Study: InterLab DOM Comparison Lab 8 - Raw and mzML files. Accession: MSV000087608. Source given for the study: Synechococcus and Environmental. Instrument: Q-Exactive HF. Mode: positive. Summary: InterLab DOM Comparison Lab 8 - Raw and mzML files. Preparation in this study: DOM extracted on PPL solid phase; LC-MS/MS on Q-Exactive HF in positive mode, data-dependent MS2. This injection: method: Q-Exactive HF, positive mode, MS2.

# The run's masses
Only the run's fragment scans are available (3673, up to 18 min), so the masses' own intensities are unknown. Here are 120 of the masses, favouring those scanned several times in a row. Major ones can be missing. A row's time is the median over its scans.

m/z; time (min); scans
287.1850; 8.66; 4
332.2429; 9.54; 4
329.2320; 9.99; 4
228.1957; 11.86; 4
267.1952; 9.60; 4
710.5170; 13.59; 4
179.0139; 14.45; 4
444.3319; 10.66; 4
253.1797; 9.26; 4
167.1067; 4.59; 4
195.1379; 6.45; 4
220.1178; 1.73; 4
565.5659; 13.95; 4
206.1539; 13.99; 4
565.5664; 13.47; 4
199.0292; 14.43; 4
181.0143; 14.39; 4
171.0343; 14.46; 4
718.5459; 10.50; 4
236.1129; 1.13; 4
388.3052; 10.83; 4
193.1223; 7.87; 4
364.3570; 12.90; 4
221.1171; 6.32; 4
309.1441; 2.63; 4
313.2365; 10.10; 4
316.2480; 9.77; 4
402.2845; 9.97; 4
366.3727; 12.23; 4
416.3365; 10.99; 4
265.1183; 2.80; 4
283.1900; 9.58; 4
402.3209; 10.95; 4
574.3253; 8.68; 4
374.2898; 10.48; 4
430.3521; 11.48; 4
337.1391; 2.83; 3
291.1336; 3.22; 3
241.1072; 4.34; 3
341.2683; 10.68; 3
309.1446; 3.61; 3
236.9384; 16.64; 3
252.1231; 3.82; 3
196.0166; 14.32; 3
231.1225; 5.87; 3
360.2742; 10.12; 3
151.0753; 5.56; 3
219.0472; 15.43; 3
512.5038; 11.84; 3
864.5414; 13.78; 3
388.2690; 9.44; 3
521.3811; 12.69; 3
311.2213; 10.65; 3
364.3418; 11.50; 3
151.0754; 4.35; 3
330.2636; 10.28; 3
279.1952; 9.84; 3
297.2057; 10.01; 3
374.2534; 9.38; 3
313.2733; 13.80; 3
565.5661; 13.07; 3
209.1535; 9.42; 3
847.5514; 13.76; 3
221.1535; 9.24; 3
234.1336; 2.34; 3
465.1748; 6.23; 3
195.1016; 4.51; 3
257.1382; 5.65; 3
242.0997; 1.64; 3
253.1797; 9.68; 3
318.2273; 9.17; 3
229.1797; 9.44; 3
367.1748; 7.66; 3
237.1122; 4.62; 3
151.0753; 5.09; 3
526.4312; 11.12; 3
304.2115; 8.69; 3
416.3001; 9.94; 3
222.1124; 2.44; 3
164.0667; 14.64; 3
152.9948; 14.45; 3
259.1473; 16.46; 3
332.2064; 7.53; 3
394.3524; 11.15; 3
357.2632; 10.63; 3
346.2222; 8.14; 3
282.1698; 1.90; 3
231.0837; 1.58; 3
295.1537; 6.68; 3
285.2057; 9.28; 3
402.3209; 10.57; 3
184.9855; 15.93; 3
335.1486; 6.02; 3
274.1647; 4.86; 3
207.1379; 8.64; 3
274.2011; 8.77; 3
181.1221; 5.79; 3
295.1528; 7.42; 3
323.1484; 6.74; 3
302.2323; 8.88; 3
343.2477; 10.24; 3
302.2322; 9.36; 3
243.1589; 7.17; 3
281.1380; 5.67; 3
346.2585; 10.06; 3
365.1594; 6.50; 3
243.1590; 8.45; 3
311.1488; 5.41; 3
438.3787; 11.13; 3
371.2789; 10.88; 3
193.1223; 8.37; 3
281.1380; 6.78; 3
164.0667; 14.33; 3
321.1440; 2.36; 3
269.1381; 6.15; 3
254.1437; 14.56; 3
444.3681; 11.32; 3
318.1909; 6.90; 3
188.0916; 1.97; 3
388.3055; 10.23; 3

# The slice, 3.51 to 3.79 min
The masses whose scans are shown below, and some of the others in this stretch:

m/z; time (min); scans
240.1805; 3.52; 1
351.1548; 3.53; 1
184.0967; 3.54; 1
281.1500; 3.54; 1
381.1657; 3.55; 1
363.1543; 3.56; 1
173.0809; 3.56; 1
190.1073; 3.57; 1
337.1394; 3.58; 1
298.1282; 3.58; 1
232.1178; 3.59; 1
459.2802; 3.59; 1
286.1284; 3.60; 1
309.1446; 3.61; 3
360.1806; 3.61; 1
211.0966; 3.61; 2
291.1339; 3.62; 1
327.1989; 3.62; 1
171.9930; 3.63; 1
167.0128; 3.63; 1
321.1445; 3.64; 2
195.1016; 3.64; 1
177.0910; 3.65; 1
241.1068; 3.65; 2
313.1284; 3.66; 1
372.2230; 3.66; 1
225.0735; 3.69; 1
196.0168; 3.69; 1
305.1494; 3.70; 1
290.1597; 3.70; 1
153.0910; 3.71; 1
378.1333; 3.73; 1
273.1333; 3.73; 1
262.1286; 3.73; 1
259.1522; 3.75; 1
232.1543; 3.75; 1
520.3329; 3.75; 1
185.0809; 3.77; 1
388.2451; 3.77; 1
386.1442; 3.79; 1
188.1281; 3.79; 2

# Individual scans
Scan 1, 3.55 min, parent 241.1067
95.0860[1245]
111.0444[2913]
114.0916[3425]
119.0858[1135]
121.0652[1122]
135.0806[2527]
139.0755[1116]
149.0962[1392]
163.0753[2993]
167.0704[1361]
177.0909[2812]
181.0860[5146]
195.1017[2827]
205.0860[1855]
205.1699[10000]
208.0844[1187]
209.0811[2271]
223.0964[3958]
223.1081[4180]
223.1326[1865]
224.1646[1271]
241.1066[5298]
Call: Ion C12H17O5+, likely [M+H]+ of C12H16O5; structure open.
Peaks:
241.1066 C12H17O5+ (precursor)
223.0964 C12H15O4+
209.0811 C11H13O4+
205.0860 C12H13O3+
195.1017 C11H15O3+
181.0860 C10H13O3+
177.0909 C11H13O2+
167.0704 C9H11O3+
163.0753 C10H11O2+
149.0962 C10H13O+
139.0755 C8H11O2+
135.0806 C9H11O+
121.0652 C8H9O+
119.0858 C9H11+
111.0444 C6H7O2+
95.0860 C7H11+

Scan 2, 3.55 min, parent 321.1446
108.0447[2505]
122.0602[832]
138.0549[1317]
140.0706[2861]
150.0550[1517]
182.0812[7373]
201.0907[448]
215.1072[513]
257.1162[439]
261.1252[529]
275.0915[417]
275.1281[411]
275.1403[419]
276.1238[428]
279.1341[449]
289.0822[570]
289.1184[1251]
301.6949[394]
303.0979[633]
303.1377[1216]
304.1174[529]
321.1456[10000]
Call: The ion is C16H21N2O5+.
Peaks:
321.1456 C16H21N2O5+ (precursor)
289.1184 C15H17N2O4+
279.1341 C14H19N2O4+
276.1238 C15H18NO4+
275.1403 C15H19N2O3+
275.0915 C15H15O5+
215.1072 C14H15O2+
201.0907 C13H13O2+
182.0812 C9H12NO3+
150.0550 C8H8NO2+
140.0706 C7H10NO2+
138.0549 C7H8NO2+
122.0602 C7H8NO+
108.0447 C6H6NO+

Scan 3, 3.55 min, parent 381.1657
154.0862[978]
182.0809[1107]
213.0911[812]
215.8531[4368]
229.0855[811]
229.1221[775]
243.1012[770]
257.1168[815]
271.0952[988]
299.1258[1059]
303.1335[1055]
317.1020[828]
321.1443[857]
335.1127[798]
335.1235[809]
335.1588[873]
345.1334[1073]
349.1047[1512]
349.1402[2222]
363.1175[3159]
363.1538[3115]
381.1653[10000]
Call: Ion C18H25N2O7+, likely [M+H]+ of C18H24N2O7; structure open.
Peaks:
381.1653 C18H25N2O7+ (precursor)
349.1402 C17H21N2O6+
335.1235 C16H19N2O6+
335.1127 C17H19O7+
321.1443 C16H21N2O5+
317.1020 C17H17O6+
257.1168 C16H17O3+
243.1012 C15H15O3+
229.1221 C15H17O2+
229.0855 C14H13O3+
213.0911 C14H13O2+
182.0809 C9H12NO3+
154.0862 C8H12NO2+

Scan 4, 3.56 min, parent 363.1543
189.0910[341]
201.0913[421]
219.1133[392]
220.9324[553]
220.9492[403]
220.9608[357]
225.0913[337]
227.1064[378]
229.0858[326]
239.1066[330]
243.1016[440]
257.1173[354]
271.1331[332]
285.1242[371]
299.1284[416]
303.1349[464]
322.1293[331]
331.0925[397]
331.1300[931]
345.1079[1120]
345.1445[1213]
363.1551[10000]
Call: Likely metal adduct ion.

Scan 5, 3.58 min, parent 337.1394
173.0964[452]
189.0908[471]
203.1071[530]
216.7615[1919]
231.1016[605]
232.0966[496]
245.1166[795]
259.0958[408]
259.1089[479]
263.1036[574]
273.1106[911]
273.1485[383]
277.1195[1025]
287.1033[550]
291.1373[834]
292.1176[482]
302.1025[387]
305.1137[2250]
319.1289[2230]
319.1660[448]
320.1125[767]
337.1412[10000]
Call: The ion is C16H21N2O6+.
Peaks:
337.1412 C16H21N2O6+ (precursor)
320.1125 C16H18NO6+
319.1289 C16H19N2O5+
305.1137 C15H17N2O5+
302.1025 C16H16NO5+
287.1033 C15H15N2O4+
277.1195 C14H17N2O4+
263.1036 C13H15N2O4+
259.1089 C14H15N2O3+
232.0966 C13H14NO3+
231.1016 C14H15O3+
203.1071 C13H15O2+
189.0908 C12H13O2+
173.0964 C12H13O+

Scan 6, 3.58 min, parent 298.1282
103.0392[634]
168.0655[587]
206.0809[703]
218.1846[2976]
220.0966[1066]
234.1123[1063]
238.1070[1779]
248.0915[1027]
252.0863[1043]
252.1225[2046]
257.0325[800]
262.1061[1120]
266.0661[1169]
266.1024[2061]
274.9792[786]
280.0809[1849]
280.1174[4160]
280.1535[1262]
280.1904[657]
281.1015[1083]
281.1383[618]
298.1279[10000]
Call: The ion is C14H20NO6+.

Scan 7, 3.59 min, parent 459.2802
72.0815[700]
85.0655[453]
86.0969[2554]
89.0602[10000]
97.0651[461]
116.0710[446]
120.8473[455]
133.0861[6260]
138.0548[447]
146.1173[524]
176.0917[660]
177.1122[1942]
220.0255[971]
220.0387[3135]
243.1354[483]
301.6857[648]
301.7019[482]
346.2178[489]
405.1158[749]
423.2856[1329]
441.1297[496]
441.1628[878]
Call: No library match. No confident formula. By mass alone: 133.0861 C6H13O3+, 89.0602 C4H9O2+, 86.0969 C5H12N+. Commonly read as 133.0861 (polyethylene glycol unit), 89.0602 (polyethylene glycol unit), 86.0969 (leucine or isoleucine immonium), though other structures fit.

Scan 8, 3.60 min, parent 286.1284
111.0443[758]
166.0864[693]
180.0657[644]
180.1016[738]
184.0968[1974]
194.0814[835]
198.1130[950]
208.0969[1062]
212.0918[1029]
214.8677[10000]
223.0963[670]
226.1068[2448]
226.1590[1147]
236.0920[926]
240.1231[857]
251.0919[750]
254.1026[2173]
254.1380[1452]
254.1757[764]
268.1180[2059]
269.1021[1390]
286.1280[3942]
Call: Tentative composition C13H20NO6+.

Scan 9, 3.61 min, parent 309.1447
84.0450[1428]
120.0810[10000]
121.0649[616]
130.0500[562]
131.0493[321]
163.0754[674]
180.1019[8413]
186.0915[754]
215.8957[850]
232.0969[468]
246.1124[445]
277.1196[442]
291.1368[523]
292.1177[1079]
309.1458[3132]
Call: The ion is C15H21N2O5+. Class: Carboxylic acids and derivatives.
Peaks:
309.1458 C15H21N2O5+ (precursor)
292.1177 C15H18NO5+
277.1196 C14H17N2O4+
246.1124 C14H16NO3+
232.0969 C13H14NO3+
186.0915 C12H12NO+
180.1019 C10H14NO2+
163.0754 C10H11O2+
130.0500 C5H8NO3+
121.0649 C8H9O+
120.0810 C8H10N+
84.0450 C4H6NO+

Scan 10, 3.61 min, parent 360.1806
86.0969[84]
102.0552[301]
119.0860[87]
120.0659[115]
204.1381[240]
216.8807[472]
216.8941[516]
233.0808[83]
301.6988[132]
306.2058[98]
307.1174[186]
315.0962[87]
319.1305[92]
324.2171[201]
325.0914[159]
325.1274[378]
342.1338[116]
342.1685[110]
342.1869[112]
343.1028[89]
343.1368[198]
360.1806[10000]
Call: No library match. No confident formula. By mass alone: 120.0659 C4H10NO3+, 119.0860 C9H11+, 102.0552 C4H8NO2+, 86.0969 C5H12N+. Commonly read as 86.0969 (leucine or isoleucine immonium), though other structures fit.

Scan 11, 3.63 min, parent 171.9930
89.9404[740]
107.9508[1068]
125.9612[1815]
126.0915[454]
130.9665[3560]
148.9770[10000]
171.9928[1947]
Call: Likely inorganic or metal-containing ion.

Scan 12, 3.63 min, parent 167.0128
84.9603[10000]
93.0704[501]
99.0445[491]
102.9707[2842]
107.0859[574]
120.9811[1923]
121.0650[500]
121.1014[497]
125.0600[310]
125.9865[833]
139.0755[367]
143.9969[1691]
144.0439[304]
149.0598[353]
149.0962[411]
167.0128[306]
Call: Likely inorganic or metal-containing ion.

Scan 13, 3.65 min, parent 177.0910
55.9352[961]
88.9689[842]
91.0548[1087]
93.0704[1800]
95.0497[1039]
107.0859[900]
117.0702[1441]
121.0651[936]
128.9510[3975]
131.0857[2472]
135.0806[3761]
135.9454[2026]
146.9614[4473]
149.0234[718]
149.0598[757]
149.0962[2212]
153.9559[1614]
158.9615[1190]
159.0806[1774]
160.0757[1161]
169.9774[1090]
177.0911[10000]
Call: The ion is C11H13O2+.
Peaks:
177.0911 C11H13O2+ (precursor)
159.0806 C11H11O+
149.0962 C10H13O+
149.0598 C9H9O2+
135.0806 C9H11O+
131.0857 C10H11+
121.0651 C8H9O+
117.0702 C9H9+
107.0859 C8H11+
95.0497 C6H7O+
93.0704 C7H9+
91.0548 C7H7+

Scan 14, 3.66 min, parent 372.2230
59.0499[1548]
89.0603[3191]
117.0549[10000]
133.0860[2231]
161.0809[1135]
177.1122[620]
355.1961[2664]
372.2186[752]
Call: [M+NH4]+ of C15H30O9, probably COC(=O)COCCOCCOCCOCCOCCOCCO.
Peaks:
355.1961 C15H31O9+
177.1122 C8H17O4+ from *CCOCCOCCOCCO
161.0809 C7H13O4+
133.0860 C6H13O3+ from *CCOCCOCCO
117.0549 C5H9O3+
89.0603 C4H9O2+ from *CCOCCO
59.0499 C3H7O+
Ranked candidates for C15H30O9 [M+NH4]+:
COC(=O)COCCOCCOCCOCCOCCOCCO 0.73
O=C(O)CCOCCOCCOCCOCCOCCOCCO 0.05
something else 0.22

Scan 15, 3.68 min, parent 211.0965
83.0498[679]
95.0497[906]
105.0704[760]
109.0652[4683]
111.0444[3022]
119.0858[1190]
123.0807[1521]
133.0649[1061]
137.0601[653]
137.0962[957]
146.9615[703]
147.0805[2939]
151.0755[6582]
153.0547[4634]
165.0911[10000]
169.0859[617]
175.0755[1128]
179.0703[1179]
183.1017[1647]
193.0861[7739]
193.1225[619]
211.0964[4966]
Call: Ion C11H15O4+, likely [M+H]+ of C11H14O4; structure open.
Peaks:
211.0964 C11H15O4+ (precursor)
193.0861 C11H13O3+
183.1017 C10H15O3+
179.0703 C10H11O3+
175.0755 C11H11O2+
169.0859 C9H13O3+
165.0911 C10H13O2+
153.0547 C8H9O3+
151.0755 C9H11O2+
147.0805 C10H11O+
137.0962 C9H13O+
137.0601 C8H9O2+
133.0649 C9H9O+
123.0807 C8H11O+
119.0858 C9H11+
111.0444 C6H7O2+
109.0652 C7H9O+
105.0704 C8H9+
95.0497 C6H7O+
83.0498 C5H7O+

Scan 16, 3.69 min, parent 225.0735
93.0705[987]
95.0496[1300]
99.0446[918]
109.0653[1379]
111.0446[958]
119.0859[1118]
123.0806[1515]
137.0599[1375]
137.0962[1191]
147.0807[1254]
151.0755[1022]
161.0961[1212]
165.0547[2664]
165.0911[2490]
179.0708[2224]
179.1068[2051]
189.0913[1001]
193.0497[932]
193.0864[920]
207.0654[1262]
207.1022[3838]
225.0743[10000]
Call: Tentative composition C9H14NaO5+. This spectrum alone may not be enough to confirm it.

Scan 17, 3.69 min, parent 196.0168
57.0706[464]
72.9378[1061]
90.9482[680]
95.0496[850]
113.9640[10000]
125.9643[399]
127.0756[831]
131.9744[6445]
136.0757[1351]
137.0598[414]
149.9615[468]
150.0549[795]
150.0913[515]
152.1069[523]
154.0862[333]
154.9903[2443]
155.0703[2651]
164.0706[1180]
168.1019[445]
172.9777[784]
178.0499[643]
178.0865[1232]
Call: Likely inorganic or metal-containing ion.

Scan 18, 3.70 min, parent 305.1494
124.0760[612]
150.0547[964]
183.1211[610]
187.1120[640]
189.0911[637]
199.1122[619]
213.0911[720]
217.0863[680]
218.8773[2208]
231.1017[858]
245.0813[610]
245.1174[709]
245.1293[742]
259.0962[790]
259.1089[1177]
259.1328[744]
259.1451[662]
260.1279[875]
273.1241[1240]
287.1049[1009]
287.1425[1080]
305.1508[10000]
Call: Tentative composition C16H21N2O4+.
Peaks:
305.1508 C16H21N2O4+ (precursor)
273.1241 C15H17N2O3+
260.1279 C15H18NO3+
259.1451 C15H19N2O2+
259.1089 C14H15N2O3+
259.0962 C15H15O4+
245.1293 C14H17N2O2+
245.1174 C15H17O3+
245.0813 C14H13O4+
231.1017 C14H15O3+
217.0863 C13H13O3+
213.0911 C14H13O2+
199.1122 C14H15O+
189.0911 C12H13O2+
187.1120 C13H15O+
150.0547 C8H8NO2+
124.0760 C7H10NO+

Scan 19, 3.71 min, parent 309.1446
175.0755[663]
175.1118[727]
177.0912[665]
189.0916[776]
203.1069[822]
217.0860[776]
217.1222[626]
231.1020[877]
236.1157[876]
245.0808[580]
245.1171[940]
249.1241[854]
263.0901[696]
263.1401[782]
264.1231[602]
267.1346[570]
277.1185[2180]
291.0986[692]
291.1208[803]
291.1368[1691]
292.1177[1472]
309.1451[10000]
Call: The ion is C15H21N2O5+.
Peaks:
309.1451 C15H21N2O5+ (precursor)
292.1177 C15H18NO5+
277.1185 C14H17N2O4+
267.1346 C13H19N2O4+
264.1231 C14H18NO4+
263.1401 C14H19N2O3+
249.1241 C13H17N2O3+
245.0808 C14H13O4+
236.1157 C12H16N2O3+•
231.1020 C14H15O3+
217.1222 C14H17O2+
217.0860 C13H13O3+
203.1069 C13H15O2+
189.0916 C12H13O2+
177.0912 C11H13O2+
175.1118 C12H15O+
175.0755 C11H11O2+

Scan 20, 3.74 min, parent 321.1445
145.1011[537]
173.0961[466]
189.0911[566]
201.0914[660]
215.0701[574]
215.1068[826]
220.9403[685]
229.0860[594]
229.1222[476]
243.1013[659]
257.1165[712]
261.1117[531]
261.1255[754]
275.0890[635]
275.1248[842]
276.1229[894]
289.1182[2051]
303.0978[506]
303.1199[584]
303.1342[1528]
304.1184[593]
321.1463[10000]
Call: The ion is C16H21N2O5+. This scan alone may not settle the call.
Peaks:
321.1463 C16H21N2O5+ (precursor)
304.1184 C16H18NO5+
303.1342 C16H19N2O4+
289.1182 C15H17N2O4+
276.1229 C15H18NO4+
243.1013 C15H15O3+
229.1222 C15H17O2+
229.0860 C14H13O3+
215.1068 C14H15O2+
215.0701 C13H11O3+
201.0914 C13H13O2+
189.0911 C12H13O2+
173.0961 C12H13O+
145.1011 C11H13+

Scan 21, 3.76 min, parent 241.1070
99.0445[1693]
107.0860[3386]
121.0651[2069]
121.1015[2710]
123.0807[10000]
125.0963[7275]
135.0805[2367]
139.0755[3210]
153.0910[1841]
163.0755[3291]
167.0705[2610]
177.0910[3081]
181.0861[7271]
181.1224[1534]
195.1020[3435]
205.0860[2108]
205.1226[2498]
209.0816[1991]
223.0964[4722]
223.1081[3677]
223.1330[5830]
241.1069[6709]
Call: Ion C12H17O5+, likely [M+H]+ of C12H16O5; structure open.
Peaks:
241.1069 C12H17O5+ (precursor)
223.0964 C12H15O4+
209.0816 C11H13O4+
205.0860 C12H13O3+
195.1020 C11H15O3+
181.0861 C10H13O3+
177.0910 C11H13O2+
167.0705 C9H11O3+
163.0755 C10H11O2+
153.0910 C9H13O2+
139.0755 C8H11O2+
135.0805 C9H11O+
125.0963 C8H13O+
123.0807 C8H11O+
121.1015 C9H13+
121.0651 C8H9O+
107.0860 C8H11+
99.0445 C5H7O2+

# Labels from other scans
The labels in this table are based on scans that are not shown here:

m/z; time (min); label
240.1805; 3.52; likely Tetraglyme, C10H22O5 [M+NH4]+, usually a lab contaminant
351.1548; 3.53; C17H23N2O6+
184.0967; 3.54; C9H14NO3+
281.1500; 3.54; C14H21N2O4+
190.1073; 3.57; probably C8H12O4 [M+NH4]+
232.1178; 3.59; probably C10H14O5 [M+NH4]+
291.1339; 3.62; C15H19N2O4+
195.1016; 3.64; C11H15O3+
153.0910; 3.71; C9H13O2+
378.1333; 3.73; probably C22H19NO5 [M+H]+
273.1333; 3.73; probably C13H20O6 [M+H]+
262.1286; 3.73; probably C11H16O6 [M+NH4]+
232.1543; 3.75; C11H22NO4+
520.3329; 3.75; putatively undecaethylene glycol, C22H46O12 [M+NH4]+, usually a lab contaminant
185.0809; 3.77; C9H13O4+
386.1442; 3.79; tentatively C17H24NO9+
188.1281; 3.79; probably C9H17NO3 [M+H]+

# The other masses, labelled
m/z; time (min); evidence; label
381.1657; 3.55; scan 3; probably C18H24N2O7 [M+H]+
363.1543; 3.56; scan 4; probably a metal adduct ion
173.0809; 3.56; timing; probably [M+H]+ of the molecule that gives 190.1073 (C8H12O4)
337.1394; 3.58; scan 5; C16H21N2O6+
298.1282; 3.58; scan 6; probably C14H20NO6+
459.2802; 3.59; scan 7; unlabelled
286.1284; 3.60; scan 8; tentatively C13H20NO6+
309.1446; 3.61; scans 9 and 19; C15H21N2O5+
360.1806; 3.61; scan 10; unlabelled
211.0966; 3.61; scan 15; probably C11H14O4 [M+H]+
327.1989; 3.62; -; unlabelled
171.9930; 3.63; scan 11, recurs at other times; probably an inorganic or metal-containing ion (perhaps background, or a peak's tail)
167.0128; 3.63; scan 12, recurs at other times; probably an inorganic or metal-containing ion (perhaps background, or a peak's tail)
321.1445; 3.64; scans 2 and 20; C16H21N2O5+
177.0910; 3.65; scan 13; C11H13O2+
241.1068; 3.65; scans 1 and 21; probably C12H16O5 [M+H]+
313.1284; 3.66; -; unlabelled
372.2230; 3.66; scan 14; likely COC(=O)COCCOCCOCCOCCOCCOCCO, C15H30O9 [M+NH4]+, usually a lab contaminant
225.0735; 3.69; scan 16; tentatively C9H14NaO5+
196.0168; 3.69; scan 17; probably an inorganic or metal-containing ion
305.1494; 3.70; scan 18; tentatively C16H21N2O4+
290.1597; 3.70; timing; probably [M+NH4]+ of the molecule that gives 273.1333 (C13H20O6)
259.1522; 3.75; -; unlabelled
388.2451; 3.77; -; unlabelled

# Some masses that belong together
- At 3.57 min, 2 masses probably come from one molecule, C8H12O4: 190.1073 [M+NH4]+ and 173.0809 [M+H]+.
- At 3.73 min, 2 masses probably come from one molecule, C13H20O6: 273.1333 [M+H]+ and 290.1597 [M+NH4]+.